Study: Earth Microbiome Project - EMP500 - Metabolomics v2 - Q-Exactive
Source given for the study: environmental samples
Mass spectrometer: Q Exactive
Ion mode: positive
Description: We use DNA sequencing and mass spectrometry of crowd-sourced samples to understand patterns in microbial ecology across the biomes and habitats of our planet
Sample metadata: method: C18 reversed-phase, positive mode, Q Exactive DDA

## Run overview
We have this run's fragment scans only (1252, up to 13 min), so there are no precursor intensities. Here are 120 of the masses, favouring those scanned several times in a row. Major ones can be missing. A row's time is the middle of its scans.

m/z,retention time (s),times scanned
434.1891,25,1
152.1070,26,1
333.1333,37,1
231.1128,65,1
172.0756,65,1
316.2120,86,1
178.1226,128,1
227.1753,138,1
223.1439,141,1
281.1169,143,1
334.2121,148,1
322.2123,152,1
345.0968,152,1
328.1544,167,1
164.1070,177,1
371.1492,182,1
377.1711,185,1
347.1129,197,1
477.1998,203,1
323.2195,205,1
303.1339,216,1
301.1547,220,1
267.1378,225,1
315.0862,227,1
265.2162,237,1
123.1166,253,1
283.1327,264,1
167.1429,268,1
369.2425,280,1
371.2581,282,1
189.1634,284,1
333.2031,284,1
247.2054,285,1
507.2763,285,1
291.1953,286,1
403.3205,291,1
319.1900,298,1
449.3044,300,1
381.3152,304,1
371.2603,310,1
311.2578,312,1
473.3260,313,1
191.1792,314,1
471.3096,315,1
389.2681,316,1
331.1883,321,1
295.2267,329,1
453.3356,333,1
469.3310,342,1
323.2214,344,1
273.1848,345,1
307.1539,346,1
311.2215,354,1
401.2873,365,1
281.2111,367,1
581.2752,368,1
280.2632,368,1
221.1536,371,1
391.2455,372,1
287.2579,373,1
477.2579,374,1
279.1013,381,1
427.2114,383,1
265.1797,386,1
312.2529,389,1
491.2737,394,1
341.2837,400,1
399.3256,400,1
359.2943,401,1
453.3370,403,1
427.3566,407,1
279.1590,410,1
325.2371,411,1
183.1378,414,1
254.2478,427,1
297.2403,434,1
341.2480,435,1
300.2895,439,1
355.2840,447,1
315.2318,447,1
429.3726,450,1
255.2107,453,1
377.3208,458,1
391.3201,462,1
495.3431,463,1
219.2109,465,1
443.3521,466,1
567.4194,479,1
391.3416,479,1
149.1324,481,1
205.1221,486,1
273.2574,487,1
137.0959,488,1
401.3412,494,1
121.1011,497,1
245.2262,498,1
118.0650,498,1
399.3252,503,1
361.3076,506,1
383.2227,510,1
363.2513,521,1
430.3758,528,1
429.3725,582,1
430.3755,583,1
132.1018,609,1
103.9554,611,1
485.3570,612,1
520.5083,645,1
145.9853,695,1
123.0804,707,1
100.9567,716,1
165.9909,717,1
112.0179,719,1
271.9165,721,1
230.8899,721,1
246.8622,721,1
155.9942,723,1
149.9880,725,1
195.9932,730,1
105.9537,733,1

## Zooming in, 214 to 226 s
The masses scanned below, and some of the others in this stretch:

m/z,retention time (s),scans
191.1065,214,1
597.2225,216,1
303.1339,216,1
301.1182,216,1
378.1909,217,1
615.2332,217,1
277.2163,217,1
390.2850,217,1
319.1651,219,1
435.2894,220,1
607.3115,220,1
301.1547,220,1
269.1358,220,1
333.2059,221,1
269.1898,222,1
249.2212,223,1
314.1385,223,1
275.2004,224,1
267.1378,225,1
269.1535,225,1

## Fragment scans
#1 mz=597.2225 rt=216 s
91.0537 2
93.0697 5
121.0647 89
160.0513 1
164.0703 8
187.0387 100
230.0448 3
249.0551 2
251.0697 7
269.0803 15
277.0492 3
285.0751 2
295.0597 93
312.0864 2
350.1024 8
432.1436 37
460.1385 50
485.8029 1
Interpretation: Fragments: 460.1385 C26H22NO7+, 432.1436 C25H22NO6+, 295.0597 C17H11O5+, 269.0803 C16H13O4+, 187.0387 C11H7O3+, 121.0647 C8H9O+. Tentatively Cannabisin B, O=C(NCCc1ccc(O)cc1)C1=Cc2cc(O)c(O)cc2C(c2ccc(O)c(O)c2)C1C(=O)NCCc1ccc(O)cc1 (C34H32N2O8, [M+H]+).
Candidates for C34H32N2O8 [M+H]+, with the chance of each: Cannabisin B, O=C(NCCc1ccc(O)cc1)C1=Cc2cc(O)c(O)cc2C(c2ccc(O)c(O)c2)C1C(=O)NCCc1ccc(O)cc1: 53%; O=C(C=C1c2ccc(O)c(O)c2C(c2ccc(O)c(O)c2)C1C(=O)NCCc1ccc(O)cc1)NCCc1ccc(O)cc1: 5%; O=C(C=C1c2cc(O)c(O)cc2C(c2ccc(O)c(O)c2)C1C(=O)NCCc1ccc(O)cc1)NCCc1ccc(O)cc1: 4%; O=C(NCCc1ccc(O)cc1)C1C(=Cc2ccc(O)c(O)c2)C(=O)N(CCc2ccc(O)cc2)C1c1ccc(O)c(O)c1: 3%; none of these: 35%

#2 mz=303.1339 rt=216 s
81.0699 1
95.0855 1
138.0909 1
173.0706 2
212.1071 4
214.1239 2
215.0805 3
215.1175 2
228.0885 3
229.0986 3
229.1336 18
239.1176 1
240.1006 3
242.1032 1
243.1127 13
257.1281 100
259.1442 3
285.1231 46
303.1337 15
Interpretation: Fragment formulas: 285.1231 C16H17N2O3+, 257.1281 C15H17N2O2+, 243.1127 C14H15N2O2+, 229.1336 C14H17N2O+. Likely formula C16H18N2O4 ([M+H]+, ion C16H19N2O4+).
Candidates for C16H18N2O4 [M+H]+, with the chance of each: C=CC1=C(C)C(=CC2=C(C)C(CCC(=O)O)C(=O)N2)NC1=O: 38%; C=CC1=C(C)C(=O)NC1=CC1=C(C)C(CCC(=O)O)C(=O)N1: 35%; none of these: 27%

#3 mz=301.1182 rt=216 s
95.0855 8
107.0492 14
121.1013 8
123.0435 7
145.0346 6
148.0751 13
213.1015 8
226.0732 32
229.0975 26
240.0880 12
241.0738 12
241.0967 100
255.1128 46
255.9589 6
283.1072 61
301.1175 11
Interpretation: Likely formula C16H16N2O4 ([M+H]+, ion C16H17N2O4+).
Candidates for C16H16N2O4 [M+H]+, with the chance of each: C=CC1=C(C)C(=CC2=NC(=O)C(CCC(=O)O)=C2C)NC1=O: 16%; none of these: 84%

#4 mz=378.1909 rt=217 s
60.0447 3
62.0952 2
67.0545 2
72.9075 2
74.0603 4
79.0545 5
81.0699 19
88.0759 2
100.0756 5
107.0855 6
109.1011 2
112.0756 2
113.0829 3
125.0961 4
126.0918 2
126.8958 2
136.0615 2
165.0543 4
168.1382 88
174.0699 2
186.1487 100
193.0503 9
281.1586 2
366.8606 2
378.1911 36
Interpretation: Composition C20H28NO6+; not identified further. This ion alone may not settle the call.

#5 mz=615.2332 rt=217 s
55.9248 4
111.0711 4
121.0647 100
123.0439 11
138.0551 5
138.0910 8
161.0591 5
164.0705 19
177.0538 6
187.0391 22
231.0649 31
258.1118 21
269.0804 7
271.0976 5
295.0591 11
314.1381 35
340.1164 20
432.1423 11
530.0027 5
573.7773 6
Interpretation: Ion formula probably C34H35N2O9+. This ion alone may not settle the call.

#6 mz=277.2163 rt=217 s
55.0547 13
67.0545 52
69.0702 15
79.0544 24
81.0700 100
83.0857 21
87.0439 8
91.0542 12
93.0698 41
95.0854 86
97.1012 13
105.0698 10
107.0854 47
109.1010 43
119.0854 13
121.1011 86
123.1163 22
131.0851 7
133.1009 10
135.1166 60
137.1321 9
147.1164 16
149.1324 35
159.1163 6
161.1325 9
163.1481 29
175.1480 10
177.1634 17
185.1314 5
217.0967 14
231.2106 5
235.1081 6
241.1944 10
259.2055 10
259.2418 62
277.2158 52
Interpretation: Composition C18H29O2+; not identified further. Class: Fatty Acyls.

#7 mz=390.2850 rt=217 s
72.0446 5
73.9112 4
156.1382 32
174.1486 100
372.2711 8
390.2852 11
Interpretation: Formula only (level 4): C20H39NO6, [M+H]+.

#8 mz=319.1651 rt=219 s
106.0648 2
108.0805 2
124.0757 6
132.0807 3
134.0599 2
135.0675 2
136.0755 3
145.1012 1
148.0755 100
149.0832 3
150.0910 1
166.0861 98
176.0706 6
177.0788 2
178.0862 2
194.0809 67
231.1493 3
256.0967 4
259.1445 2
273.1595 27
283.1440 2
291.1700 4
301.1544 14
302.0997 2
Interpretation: Fragment formulas: 194.0809 C10H12NO3+, 166.0861 C9H12NO2+, 148.0755 C9H10NO+. Likely formula C17H22N2O4 ([M+H]+, ion C17H23N2O4+).

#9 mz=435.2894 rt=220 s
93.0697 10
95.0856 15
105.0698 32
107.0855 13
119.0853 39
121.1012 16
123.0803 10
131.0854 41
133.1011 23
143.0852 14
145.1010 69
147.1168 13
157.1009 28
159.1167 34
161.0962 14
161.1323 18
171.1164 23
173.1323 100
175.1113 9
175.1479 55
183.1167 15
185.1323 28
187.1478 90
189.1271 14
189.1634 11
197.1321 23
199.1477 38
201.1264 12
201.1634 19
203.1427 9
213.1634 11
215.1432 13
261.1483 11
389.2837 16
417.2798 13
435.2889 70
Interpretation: Composition C29H39O3+; not identified further.

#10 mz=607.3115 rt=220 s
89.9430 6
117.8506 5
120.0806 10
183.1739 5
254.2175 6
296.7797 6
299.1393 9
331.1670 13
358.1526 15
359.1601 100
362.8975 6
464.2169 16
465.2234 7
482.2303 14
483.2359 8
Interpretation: Fragment formulas: 464.2169 C26H30N3O5+, 359.1601 C19H23N2O5+. Likely formula C33H42N4O7 ([M+H]+, ion C33H43N4O7+). Class: Tetrapyrroles and derivatives.

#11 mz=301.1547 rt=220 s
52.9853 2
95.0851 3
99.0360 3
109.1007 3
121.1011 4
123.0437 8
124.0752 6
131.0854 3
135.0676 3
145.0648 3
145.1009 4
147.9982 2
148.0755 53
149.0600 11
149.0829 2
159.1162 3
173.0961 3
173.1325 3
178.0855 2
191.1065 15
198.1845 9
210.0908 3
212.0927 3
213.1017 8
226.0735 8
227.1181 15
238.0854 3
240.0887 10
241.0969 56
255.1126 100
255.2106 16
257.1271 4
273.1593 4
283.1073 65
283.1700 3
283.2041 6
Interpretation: Peaks explained: 255.1126 C15H15N2O2+, 241.0969 C14H13N2O2+, 191.1065 C12H15O2+, 148.0755 C9H10NO+. Ion formula probably C17H21N2O3+.

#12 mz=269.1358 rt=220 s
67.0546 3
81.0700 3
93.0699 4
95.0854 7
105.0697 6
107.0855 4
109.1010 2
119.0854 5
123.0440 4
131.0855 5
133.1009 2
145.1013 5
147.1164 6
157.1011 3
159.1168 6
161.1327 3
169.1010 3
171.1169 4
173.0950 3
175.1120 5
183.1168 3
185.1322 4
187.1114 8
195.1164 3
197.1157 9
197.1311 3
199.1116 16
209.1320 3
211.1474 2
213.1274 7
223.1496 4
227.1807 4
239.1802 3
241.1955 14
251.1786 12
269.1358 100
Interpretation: Ion formula probably C12H22NaO5+. The call may need more than this one scan.

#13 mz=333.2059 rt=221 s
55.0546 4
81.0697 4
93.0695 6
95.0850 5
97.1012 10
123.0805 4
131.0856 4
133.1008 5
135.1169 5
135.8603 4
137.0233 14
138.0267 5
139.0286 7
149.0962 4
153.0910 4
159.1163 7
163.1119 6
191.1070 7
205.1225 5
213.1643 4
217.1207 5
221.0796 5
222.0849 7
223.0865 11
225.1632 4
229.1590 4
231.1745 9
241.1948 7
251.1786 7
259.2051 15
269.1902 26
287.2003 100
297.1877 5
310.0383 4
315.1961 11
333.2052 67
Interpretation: Likely formula C20H28O4 ([M+H]+, ion C20H29O4+).
Candidates for C20H28O4 [M+H]+, with the chance of each: pinusolidic acid, C=C1CCC2C(C)(C(=O)O)CCCC2(C)C1CCC1=CCOC1=O: 11%; Gibberellin A12, C=C1CC23CC1CCC2C1(C)CCCC(C)(C(=O)O)C1C3C(=O)O: 7%; CC1CCC2C3(C)CCCC2(OC3=O)C1(C)CCC1=CC(=O)OC1: 3%; none of these: 79%

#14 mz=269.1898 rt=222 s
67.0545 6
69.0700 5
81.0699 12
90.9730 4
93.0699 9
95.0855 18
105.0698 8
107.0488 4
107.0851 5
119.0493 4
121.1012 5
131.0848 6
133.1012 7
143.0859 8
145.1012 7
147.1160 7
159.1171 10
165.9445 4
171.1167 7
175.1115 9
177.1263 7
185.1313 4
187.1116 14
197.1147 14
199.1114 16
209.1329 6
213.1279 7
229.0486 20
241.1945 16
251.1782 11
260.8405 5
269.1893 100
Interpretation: Peaks explained: 241.1945 C18H25+, 199.1114 C14H15O+, 187.1116 C13H15O+, 95.0855 C7H11+. Composition C19H25O+; not identified further.

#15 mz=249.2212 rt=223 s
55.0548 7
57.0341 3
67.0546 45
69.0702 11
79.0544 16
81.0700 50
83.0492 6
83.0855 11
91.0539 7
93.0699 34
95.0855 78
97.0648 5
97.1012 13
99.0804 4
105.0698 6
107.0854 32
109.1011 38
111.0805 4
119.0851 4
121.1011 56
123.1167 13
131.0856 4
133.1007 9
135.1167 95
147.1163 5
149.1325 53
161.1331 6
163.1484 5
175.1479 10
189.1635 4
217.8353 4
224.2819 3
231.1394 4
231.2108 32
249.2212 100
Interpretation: Assigned product ions: 149.1325 C11H17+, 95.0855 C7H11+, 81.0700 C6H9+, 67.0546 C5H7+. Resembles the [M+H-H2O]+ spectrum of FA 16:1 (m/z 237.2213); the precursor differs by +C. Ion formula C17H29O+. The scaffold is a hypothesis.

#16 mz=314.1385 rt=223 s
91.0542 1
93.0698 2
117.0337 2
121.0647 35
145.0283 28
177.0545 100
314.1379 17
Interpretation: Fragment formulas: 177.0545 C10H9O3+, 145.0283 C9H5O2+, 121.0647 C8H9O+. Composition C18H20NO4+; not identified further. Class: Phenols.

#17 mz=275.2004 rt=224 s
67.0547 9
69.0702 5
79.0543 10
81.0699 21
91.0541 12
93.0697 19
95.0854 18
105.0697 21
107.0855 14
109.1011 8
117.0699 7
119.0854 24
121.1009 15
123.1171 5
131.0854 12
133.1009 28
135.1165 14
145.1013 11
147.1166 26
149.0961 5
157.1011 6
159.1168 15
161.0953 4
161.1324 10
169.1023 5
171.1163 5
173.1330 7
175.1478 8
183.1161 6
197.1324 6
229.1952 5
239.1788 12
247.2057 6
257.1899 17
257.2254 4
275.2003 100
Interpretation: Fragment formulas: 119.0854 C9H11+, 105.0697 C8H9+, 93.0697 C7H9+, 81.0699 C6H9+. Composition C18H27O2+; not identified further. Class: Fatty Acyls.

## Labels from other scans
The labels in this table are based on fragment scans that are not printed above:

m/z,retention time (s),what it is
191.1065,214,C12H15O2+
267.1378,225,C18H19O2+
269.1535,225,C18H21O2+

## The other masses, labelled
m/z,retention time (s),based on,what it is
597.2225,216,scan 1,"tentatively Cannabisin B, C34H32N2O8 [M+H]+"
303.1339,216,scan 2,probably C16H18N2O4 [M+H]+
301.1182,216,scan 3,probably C16H16N2O4 [M+H]+
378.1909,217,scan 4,probably C20H28NO6+
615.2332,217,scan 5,tentatively C34H35N2O9+
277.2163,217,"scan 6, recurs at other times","C18H29O2+ (perhaps background, or a peak's tail)"
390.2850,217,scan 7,probably C20H39NO6 [M+H]+
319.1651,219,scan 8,probably C17H22N2O4 [M+H]+
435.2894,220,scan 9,C29H39O3+
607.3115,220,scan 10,probably C33H42N4O7 [M+H]+
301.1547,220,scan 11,tentatively C17H21N2O3+
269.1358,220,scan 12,tentatively C12H22NaO5+
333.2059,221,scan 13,probably C20H28O4 [M+H]+
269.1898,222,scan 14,C19H25O+
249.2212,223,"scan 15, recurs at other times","C17H29O+ (perhaps background, or a peak's tail)"
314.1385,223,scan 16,C18H20NO4+
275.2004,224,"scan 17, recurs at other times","C18H27O2+ (perhaps background, or a peak's tail)"